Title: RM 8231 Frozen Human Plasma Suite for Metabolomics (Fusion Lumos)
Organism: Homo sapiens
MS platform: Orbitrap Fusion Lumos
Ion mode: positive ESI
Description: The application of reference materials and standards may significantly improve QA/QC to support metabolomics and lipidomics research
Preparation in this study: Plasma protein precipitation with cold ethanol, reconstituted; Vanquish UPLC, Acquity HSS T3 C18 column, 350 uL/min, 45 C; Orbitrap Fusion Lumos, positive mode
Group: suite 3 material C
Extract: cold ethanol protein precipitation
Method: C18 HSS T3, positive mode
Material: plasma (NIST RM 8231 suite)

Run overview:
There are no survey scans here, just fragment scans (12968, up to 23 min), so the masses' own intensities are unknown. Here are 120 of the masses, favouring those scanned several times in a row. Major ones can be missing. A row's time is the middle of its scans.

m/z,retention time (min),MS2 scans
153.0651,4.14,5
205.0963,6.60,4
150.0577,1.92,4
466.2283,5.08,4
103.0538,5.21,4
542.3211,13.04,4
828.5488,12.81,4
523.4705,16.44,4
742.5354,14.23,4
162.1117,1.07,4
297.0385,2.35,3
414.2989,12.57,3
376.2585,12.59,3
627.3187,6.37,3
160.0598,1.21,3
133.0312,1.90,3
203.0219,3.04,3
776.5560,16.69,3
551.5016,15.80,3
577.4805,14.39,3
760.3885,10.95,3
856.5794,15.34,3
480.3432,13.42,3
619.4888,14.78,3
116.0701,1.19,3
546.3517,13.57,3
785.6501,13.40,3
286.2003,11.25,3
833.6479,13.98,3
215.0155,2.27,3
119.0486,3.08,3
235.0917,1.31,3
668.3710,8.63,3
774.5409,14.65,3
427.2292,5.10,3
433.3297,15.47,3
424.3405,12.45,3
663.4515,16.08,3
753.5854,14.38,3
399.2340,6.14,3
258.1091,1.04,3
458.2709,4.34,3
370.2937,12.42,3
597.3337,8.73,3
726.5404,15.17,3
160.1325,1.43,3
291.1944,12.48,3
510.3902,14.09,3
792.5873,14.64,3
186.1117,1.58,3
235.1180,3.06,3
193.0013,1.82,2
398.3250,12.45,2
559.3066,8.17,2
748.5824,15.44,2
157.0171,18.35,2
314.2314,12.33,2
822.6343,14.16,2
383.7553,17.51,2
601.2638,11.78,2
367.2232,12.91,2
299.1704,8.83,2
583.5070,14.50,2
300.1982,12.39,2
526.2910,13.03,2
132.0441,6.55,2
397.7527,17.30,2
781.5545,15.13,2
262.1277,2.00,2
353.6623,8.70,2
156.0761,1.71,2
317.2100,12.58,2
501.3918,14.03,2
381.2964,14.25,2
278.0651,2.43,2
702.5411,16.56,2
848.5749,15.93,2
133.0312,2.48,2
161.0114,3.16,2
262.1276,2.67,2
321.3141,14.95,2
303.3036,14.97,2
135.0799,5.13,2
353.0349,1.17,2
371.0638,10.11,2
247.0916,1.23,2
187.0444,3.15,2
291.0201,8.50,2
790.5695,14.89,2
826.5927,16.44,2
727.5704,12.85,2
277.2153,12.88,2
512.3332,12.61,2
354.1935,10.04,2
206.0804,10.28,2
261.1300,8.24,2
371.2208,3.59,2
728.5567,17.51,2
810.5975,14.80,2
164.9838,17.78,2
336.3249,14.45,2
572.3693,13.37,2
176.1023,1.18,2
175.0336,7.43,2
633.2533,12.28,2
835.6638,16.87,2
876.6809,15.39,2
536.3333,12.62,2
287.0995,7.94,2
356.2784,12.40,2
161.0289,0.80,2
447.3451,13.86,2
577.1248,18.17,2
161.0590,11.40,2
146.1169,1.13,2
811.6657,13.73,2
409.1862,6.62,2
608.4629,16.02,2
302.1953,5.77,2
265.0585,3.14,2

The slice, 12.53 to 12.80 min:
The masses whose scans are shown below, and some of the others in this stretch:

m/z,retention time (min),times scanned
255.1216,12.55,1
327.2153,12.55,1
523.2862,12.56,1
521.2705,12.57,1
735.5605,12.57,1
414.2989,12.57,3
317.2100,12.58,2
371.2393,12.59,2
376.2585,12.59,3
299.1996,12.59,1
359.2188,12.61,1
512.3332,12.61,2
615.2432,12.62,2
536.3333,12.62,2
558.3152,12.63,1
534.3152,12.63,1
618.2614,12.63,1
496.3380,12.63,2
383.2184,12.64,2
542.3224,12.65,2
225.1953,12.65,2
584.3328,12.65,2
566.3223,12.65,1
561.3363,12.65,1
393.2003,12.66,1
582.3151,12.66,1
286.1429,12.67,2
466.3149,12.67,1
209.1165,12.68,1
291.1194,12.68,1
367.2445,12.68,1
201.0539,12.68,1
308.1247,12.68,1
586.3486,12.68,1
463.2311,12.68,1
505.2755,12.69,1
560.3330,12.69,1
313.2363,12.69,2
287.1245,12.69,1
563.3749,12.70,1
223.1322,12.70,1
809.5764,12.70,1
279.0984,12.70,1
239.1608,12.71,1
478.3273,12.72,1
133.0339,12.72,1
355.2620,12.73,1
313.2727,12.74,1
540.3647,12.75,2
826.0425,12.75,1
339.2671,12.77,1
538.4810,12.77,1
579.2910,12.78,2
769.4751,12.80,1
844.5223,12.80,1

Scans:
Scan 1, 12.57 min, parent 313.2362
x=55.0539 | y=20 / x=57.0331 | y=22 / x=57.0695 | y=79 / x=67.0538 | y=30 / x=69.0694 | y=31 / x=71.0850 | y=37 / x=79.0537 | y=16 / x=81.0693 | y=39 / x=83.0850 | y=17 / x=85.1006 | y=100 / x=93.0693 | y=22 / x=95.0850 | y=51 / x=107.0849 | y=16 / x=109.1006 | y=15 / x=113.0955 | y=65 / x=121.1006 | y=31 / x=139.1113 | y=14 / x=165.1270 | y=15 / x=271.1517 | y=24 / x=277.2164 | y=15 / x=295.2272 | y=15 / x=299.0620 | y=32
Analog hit: FA 18:1;O2 | [M+H-H2O]+ | delta +15.9949 | +O. That gives C18H33O4+. The formula is firmer than the structure.
Peaks: 165.1270 C11H17O+ loss of C7H16O3 | 139.1113 C9H15O+ loss of C9H18O3 | 121.1006 C9H13+ loss of C9H20O4 | 113.0955 C7H13O+ | 109.1006 C8H13+ | 107.0849 C8H11+ | 95.0850 C7H11+ | 93.0693 C7H9+ | 85.1006 C6H13+ | 83.0850 C6H11+ | 81.0693 C6H9+ | 79.0537 C6H7+ | 71.0850 C5H11+ | 69.0694 C5H9+ | 67.0538 C5H7+ | 57.0695 C4H9+ | 55.0539 C4H7+

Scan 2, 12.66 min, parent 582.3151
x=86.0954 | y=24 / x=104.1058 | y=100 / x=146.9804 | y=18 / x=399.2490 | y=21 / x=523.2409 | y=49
Tentatively the lipid PC 20:3 (C28H50NO8P, [M+Na]+).
Peaks: 523.2409 C25H41NaO8P+ loss of C3H9N | 146.9804 C2H5NaO4P+ | 104.1058 C5H14NO+ | 86.0954 C5H12N+

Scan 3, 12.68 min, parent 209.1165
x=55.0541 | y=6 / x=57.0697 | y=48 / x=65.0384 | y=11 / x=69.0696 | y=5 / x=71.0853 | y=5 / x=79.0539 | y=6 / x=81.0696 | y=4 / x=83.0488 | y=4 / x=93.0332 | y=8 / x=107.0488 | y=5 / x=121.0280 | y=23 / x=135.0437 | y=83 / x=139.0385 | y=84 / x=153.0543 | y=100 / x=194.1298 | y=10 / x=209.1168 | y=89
C12H17O3+; most likely C12H16O3 as [M+H]+. No structure assigned.
Peaks: 209.1168 C12H17O3+ (precursor) | 153.0543 C8H9O3+ loss of C4H8 | 139.0385 C7H7O3+ loss of C5H10 | 135.0437 C8H7O2+ loss of C4H10O | 121.0280 C7H5O2+ loss of C5H12O | 107.0488 C7H7O+ loss of C5H10O2 | 93.0332 C6H5O+ loss of C6H12O2 | 83.0488 C5H7O+ loss of C7H10O2 | 81.0696 C6H9+ loss of C6H8O3 | 79.0539 C6H7+ loss of C6H10O3 | 71.0853 C5H11+ loss of C7H6O3 | 69.0696 C5H9+ loss of C7H8O3 | 65.0384 C5H5+ loss of C7H12O3 | 57.0697 C4H9+ loss of C8H8O3 | 55.0541 C4H7+ loss of C8H10O3

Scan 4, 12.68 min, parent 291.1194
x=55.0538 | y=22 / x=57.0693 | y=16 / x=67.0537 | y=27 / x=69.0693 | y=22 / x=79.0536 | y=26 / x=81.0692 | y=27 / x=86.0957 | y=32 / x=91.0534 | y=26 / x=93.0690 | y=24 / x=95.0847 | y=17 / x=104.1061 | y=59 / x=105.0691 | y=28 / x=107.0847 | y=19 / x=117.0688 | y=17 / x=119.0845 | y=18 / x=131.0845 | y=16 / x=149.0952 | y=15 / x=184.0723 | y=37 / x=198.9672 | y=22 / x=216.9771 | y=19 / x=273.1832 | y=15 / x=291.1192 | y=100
Small ions: 149.0952 C10H13O+, 131.0845 C10H11+, 119.0845 C9H11+, 117.0688 C9H9+, 107.0847 C8H11+, 105.0691 C8H9+, 104.1061 C5H14NO+, 95.0847 C7H11+, 93.0690 C7H9+, 91.0534 C7H7+, 86.0957 C5H12N+, 81.0692 C6H9+, 79.0536 C6H7+, 69.0693 C5H9+, 67.0537 C5H7+, 57.0693 C4H9+, 55.0538 C4H7+.

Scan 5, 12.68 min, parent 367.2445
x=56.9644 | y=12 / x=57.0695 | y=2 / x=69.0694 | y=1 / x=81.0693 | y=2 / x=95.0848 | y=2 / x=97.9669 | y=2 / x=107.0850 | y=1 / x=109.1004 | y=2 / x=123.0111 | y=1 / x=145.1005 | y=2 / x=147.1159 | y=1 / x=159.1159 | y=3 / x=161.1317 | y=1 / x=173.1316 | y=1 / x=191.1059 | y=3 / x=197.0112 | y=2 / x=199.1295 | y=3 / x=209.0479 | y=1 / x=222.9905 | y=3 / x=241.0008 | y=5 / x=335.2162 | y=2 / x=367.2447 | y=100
Mass differences fit CH4O to 335.2162. Small ions: 173.1316 C13H17+, 161.1317 C12H17+, 159.1159 C12H15+, 147.1159 C11H15+, 145.1005 C11H13+, 109.1004 C8H13+, 107.0850 C8H11+, 95.0848 C7H11+, 81.0693 C6H9+, 69.0694 C5H9+, 57.0695 C4H9+.

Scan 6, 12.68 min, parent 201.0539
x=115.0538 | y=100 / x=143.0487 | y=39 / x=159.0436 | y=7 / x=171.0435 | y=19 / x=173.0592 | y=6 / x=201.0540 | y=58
Composition C12H9O3+; not identified further. Likely class: Benzodioxoles.
Peaks: 201.0540 C12H9O3+ (precursor) | 173.0592 C11H9O2+ loss of CO | 171.0435 C11H7O2+ loss of CH2O | 159.0436 C10H7O2+ loss of C2H2O | 143.0487 C10H7O+ loss of C2H2O2 | 115.0538 C9H7+ loss of C3H2O3

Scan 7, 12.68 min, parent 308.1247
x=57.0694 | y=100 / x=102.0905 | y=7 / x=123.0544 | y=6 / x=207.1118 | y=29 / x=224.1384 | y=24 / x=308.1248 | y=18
Likely Piperine, O=C(C=CC=Cc1ccc2c(c1)OCO2)N1CCCCC1 (C17H19NO3, [M+Na]+).
Chance of each structure for C17H19NO3 [M+Na]+: Piperine, O=C(C=CC=Cc1ccc2c(c1)OCO2)N1CCCCC1, p=0.80 | none of these, p=0.20
Peaks: 308.1248 C17H19NNaO3+ (precursor) | 102.0905 C5H12NO+ | 57.0694 C4H9+

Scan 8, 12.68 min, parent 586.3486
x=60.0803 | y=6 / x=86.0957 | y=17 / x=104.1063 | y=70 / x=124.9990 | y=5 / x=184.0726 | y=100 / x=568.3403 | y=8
[M+H]+ of PC 22:4, C30H52NO8P.
Peaks: 184.0726 C5H15NO4P+ | 124.9990 C2H6O4P+ | 104.1063 C5H14NO+ | 86.0957 C5H12N+ | 60.0803 C3H10N+

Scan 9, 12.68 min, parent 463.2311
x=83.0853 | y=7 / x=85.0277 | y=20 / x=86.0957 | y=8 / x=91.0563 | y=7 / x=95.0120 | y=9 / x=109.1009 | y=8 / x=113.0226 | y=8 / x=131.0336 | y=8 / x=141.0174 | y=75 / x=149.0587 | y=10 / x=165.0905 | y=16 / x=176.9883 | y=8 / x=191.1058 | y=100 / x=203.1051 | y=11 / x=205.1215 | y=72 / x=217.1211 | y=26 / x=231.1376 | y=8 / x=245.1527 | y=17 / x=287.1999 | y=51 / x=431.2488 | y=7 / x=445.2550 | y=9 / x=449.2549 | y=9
Composition C25H35O8+; not identified further.
Peaks: 245.1527 C16H21O2+ | 217.1211 C14H17O2+ | 205.1215 C13H17O2+ | 203.1051 C13H15O2+ | 191.1058 C12H15O2+ | 165.0905 C10H13O2+ | 149.0587 C9H9O2+ | 141.0174 C6H5O4+ | 131.0336 C5H7O4+ | 113.0226 C5H5O3+ | 109.1009 C8H13+ | 95.0120 C5H3O2+ | 85.0277 C4H5O2+ | 83.0853 C6H11+

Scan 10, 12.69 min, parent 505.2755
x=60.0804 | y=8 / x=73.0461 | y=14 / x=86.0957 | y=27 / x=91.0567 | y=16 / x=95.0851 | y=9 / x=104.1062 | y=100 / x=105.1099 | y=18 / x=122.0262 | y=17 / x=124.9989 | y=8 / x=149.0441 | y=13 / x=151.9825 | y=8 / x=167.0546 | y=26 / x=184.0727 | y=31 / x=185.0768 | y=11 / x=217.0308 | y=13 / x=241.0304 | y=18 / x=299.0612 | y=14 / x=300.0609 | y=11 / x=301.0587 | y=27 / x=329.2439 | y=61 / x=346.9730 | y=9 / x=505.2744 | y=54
Mass differences fit C6H8O6 to 329.2439. Small ions: 104.1062 C5H14NO+, 95.0851 C7H11+, 86.0957 C5H12N+, 60.0804 C3H10N+.

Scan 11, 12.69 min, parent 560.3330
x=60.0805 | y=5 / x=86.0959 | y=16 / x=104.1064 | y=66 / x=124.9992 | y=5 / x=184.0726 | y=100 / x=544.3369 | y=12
Comes out with scan 2, and the two masses fit one molecule, C28H50NO8P, as [M+Na]+ there and [M+H]+ here. The ion is then C28H51NO8P+.
Peaks: 184.0726 C5H15NO4P+ | 124.9992 C2H6O4P+ | 104.1064 C5H14NO+ | 86.0959 C5H12N+ | 60.0805 C3H10N+

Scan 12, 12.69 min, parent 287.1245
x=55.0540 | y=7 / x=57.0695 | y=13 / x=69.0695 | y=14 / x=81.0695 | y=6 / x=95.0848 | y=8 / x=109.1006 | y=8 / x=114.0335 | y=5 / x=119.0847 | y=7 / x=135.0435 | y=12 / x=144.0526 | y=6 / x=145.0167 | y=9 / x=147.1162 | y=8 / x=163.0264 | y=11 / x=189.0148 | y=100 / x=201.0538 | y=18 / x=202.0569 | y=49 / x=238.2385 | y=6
Ion formula probably C15H20NaO4+. The call may need more than this one scan.
Peaks: 189.0148 C8H6NaO4+ loss of C7H14 | 147.1162 C11H15+ loss of C4H5NaO4 | 135.0435 C8H7O2+ loss of C7H13NaO2 | 119.0847 C9H11+ loss of C6H9NaO4 | 109.1006 C8H13+ loss of C7H7NaO4 | 95.0848 C7H11+ loss of C8H9NaO4 | 81.0695 C6H9+ | 69.0695 C5H9+ | 57.0695 C4H9+ | 55.0540 C4H7+

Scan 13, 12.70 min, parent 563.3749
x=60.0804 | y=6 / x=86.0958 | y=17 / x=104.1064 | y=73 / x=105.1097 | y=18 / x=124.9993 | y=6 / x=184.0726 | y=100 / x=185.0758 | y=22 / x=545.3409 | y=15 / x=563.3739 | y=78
Small ions: 104.1064 C5H14NO+, 86.0958 C5H12N+, 60.0804 C3H10N+.

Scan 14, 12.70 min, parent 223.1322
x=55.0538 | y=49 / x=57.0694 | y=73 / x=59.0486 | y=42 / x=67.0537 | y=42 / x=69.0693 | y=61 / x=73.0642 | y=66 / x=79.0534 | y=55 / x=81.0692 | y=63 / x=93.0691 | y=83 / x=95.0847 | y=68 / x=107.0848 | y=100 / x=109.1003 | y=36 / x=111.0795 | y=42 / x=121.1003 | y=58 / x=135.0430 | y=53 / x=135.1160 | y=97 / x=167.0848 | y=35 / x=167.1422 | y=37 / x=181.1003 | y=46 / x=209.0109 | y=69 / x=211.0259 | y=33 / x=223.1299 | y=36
C13H19O3+; most likely C13H18O3 as [M+H]+. No structure assigned.
Peaks: 223.1299 C13H19O3+ (precursor) | 167.1422 C11H19O+ loss of C2O2 | 135.1160 C10H15+ loss of C3H4O3 | 135.0430 C8H7O2+ loss of C5H12O | 121.1003 C9H13+ loss of C4H6O3 | 111.0795 C7H11O+ loss of C6H8O2 | 109.1003 C8H13+ loss of C5H6O3 | 107.0848 C8H11+ loss of C5H8O3 | 95.0847 C7H11+ loss of C6H8O3 | 93.0691 C7H9+ loss of C6H10O3 | 81.0692 C6H9+ loss of C7H10O3 | 79.0534 C6H7+ loss of C7H12O3 | 73.0642 C4H9O+ loss of C9H10O2 | 69.0693 C5H9+ loss of C8H10O3 | 67.0537 C5H7+ loss of C8H12O3 | 59.0486 C3H7O+ loss of C10H12O2 | 57.0694 C4H9+ loss of C9H10O3 | 55.0538 C4H7+ loss of C9H12O3

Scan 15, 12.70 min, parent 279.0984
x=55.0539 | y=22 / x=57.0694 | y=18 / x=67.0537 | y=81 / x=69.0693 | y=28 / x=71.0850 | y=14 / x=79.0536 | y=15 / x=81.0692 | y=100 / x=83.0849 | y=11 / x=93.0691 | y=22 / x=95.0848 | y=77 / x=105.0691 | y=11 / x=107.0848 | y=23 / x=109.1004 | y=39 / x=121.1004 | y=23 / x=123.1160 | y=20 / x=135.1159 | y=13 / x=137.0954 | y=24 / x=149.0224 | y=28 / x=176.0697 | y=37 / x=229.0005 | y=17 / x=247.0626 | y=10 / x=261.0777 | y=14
Ranked ion formulas (unconfirmed): C11H20O6P+, score 0.54; C16H16NaO3+, score 0.09. Top candidate: [M+H]+ of C11H19O6P. Under C11H20O6P+: peaks explained: 149.0224 C8H5O3+, 137.0954 C9H13O+, 135.1159 C10H15+, 123.1160 C9H15+, 121.1004 C9H13+, 109.1004 C8H13+, 107.0848 C8H11+, 105.0691 C8H9+, 95.0848 C7H11+, 93.0691 C7H9+, 83.0849 C6H11+, 81.0692 C6H9+, 79.0536 C6H7+, 71.0850 C5H11+, 69.0693 C5H9+, 67.0537 C5H7+, 57.0694 C4H9+, 55.0539 C4H7+.

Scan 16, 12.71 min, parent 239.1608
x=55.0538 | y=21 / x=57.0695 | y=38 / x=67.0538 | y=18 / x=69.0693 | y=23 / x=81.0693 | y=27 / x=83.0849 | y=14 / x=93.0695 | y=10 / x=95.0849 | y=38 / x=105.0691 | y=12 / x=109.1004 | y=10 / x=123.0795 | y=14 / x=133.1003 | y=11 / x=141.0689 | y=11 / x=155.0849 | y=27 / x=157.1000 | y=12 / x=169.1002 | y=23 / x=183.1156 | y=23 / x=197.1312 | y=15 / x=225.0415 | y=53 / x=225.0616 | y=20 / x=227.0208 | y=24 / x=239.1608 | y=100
C12H24NaO3+; most likely C12H24O3 as [M+Na]+. No structure assigned.
Peaks: 239.1608 C12H24NaO3+ (precursor) | 133.1003 C10H13+ | 123.0795 C8H11O+ | 109.1004 C8H13+ | 105.0691 C8H9+ | 95.0849 C7H11+ | 93.0695 C7H9+ | 83.0849 C6H11+ loss of C6H13NaO3 | 81.0693 C6H9+ | 69.0693 C5H9+ loss of C7H15NaO3 | 67.0538 C5H7+ | 57.0695 C4H9+ loss of C8H15NaO3 | 55.0538 C4H7+ loss of C8H17NaO3

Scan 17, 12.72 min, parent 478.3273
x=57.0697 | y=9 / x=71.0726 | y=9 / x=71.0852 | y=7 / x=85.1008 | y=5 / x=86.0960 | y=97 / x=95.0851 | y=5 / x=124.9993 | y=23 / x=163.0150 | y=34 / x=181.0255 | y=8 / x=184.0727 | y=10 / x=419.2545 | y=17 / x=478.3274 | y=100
Tentatively the lipid LPC 16:0 (C24H50NO7P, [M+H-H2O]+).
Peaks: 478.3274 C24H49NO6P+ (precursor) | 184.0727 C5H15NO4P+ | 181.0255 C5H10O5P+ | 163.0150 C5H8O4P+ | 124.9993 C2H6O4P+ | 95.0851 C7H11+ | 86.0960 C5H12N+ | 85.1008 C6H13+ | 71.0852 C5H11+ | 57.0697 C4H9+

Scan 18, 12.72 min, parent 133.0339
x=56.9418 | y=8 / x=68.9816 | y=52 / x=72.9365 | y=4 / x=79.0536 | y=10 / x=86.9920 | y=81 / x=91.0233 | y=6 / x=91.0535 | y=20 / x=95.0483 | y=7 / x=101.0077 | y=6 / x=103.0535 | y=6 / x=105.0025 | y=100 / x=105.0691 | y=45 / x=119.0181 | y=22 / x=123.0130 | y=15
Likely magnesium adduct ion: MgC3H9O4+.

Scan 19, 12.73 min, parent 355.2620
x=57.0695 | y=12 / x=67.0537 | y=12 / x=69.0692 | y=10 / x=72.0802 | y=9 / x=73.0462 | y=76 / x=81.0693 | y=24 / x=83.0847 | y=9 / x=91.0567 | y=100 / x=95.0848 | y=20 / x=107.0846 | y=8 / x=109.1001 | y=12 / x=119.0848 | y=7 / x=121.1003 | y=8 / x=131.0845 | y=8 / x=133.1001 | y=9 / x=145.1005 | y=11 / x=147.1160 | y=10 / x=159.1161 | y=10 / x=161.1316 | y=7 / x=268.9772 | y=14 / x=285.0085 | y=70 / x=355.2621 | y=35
Composition C24H35O2+; not identified further. A better scan would help confirm this. Much of the strong signal is not assigned to this ion.

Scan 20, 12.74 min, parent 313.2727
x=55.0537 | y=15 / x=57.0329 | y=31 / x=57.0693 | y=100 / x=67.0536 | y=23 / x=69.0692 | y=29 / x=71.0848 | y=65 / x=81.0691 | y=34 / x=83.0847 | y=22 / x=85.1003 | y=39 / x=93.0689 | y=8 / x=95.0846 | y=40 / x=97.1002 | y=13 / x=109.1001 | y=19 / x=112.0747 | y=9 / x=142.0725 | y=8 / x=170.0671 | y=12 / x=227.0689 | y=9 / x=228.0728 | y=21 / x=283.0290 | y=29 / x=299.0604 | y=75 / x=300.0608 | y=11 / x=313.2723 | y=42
Likely the lipid MG 16:0 (C19H38O4, [M+H-H2O]+).
Peaks: 313.2723 C19H37O3+ (precursor) | 109.1001 C8H13+ | 97.1002 C7H13+ | 95.0846 C7H11+ | 93.0689 C7H9+ | 85.1003 C6H13+ | 83.0847 C6H11+ | 81.0691 C6H9+ | 71.0848 C5H11+ | 69.0692 C5H9+ | 67.0536 C5H7+ | 57.0693 C4H9+ | 57.0329 C3H5O+ | 55.0537 C4H7+

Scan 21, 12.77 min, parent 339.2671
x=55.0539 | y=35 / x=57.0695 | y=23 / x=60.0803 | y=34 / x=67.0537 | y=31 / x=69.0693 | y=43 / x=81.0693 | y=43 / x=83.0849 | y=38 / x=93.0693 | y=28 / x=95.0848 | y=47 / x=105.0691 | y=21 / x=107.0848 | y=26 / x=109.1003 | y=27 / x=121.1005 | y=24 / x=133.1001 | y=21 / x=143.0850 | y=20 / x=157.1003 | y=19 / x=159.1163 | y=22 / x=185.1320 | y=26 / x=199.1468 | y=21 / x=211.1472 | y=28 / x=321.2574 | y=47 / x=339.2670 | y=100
Composition C24H35O+; not identified further.
Peaks: 339.2670 C24H35O+ (precursor) | 211.1472 C16H19+ loss of C8H16O | 199.1468 C15H19+ loss of C9H16O | 185.1320 C14H17+ loss of C10H18O | 159.1163 C12H15+ loss of C12H20O | 157.1003 C12H13+ loss of C12H22O | 143.0850 C11H11+ loss of C13H24O | 133.1001 C10H13+ | 121.1005 C9H13+ | 109.1003 C8H13+ | 107.0848 C8H11+ | 105.0691 C8H9+ | 95.0848 C7H11+ | 93.0693 C7H9+ | 83.0849 C6H11+ | 81.0693 C6H9+ | 69.0693 C5H9+ | 67.0537 C5H7+ | 57.0695 C4H9+ | 55.0539 C4H7+

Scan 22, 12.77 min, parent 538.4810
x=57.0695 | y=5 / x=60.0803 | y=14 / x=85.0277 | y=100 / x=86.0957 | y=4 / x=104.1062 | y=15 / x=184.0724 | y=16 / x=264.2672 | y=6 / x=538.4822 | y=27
Composition C33H64NO4+; not identified further. Likely class: Fatty Acyls.
Peaks: 538.4822 C33H64NO4+ (precursor) | 264.2672 C18H34N+ | 104.1062 C5H14NO+ | 86.0957 C5H12N+ | 85.0277 C4H5O2+ | 60.0803 C3H10N+ | 57.0695 C4H9+

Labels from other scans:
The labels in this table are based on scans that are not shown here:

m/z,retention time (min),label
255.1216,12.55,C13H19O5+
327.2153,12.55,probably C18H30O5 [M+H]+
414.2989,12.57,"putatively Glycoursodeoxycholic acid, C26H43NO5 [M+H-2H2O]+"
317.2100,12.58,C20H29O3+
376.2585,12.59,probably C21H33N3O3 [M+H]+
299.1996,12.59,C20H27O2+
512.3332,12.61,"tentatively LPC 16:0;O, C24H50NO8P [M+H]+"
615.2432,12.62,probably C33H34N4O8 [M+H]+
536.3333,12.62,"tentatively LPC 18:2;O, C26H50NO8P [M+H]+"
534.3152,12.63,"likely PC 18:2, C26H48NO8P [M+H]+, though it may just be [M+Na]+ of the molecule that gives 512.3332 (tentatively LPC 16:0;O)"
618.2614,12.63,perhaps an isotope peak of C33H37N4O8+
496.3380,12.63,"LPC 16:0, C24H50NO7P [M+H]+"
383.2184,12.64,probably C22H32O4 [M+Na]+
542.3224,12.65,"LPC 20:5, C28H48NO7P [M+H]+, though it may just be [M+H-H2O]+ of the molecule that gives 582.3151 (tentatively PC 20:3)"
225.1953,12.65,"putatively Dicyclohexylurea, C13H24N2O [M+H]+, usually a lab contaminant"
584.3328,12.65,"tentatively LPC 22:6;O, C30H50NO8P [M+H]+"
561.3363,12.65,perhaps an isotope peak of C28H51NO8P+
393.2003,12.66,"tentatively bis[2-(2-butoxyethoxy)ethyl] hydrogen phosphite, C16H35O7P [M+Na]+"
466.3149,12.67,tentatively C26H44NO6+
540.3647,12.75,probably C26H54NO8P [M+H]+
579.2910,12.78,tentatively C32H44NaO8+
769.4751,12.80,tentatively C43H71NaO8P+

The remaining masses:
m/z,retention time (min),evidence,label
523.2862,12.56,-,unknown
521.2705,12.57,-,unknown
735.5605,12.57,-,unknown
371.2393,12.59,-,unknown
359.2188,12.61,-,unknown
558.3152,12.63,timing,probably [M+Na]+ of the molecule that gives 536.3333 (tentatively LPC 18:2;O)
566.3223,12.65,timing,probably [M+H-H2O]+ of the molecule that gives 584.3328 (tentatively LPC 22:6;O)
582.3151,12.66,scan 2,"tentatively PC 20:3, C28H50NO8P [M+Na]+"
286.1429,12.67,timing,probably [M+H]+ of the molecule that gives 308.1247 (likely Piperine)
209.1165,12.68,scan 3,probably C12H16O3 [M+H]+
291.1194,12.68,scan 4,unknown
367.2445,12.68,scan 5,unknown
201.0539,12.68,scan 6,C12H9O3+
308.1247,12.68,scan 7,"likely Piperine, C17H19NO3 [M+Na]+"
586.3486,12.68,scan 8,"PC 22:4, C30H52NO8P [M+H]+"
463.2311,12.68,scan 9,C25H35O8+
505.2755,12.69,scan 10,unknown
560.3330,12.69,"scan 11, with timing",probably [M+H]+ of the molecule that gives 582.3151 (tentatively PC 20:3)
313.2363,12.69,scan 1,C18H33O4+
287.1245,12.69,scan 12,tentatively C15H20NaO4+
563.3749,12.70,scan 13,unknown
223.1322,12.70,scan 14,probably C13H18O3 [M+H]+
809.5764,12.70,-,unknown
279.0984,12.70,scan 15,unknown
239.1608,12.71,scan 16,probably C12H24O3 [M+Na]+
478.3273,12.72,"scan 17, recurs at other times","tentatively LPC 16:0, C24H50NO7P [M+H-H2O]+ (perhaps background, or a peak's tail)"
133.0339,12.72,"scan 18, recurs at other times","probably a magnesium adduct ion (perhaps background, or a peak's tail)"
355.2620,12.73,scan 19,probably C24H35O2+ (the spectrum may be mixed)
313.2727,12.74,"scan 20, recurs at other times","likely MG 16:0, C19H38O4 [M+H-H2O]+ (perhaps background, or a peak's tail)"
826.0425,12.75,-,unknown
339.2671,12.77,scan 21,C24H35O+
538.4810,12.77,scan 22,C33H64NO4+
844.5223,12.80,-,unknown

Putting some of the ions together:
- At 12.62 min, 2 masses probably come from one molecule, tentatively LPC 18:2;O (C26H50NO8P): 536.3333 [M+H]+ and 558.3152 [M+Na]+.
- At 12.65 min, 2 masses probably come from one molecule, tentatively LPC 22:6;O (C30H50NO8P): 584.3328 [M+H]+ and 566.3223 [M+H-H2O]+.
- At 12.66 min, 2 masses probably come from one molecule, tentatively PC 20:3 (C28H50NO8P): 582.3151 [M+Na]+ and 560.3330 [M+H]+.
- At 12.68 min, 2 masses probably come from one molecule, likely Piperine (C17H19NO3): 308.1247 [M+Na]+ and 286.1429 [M+H]+.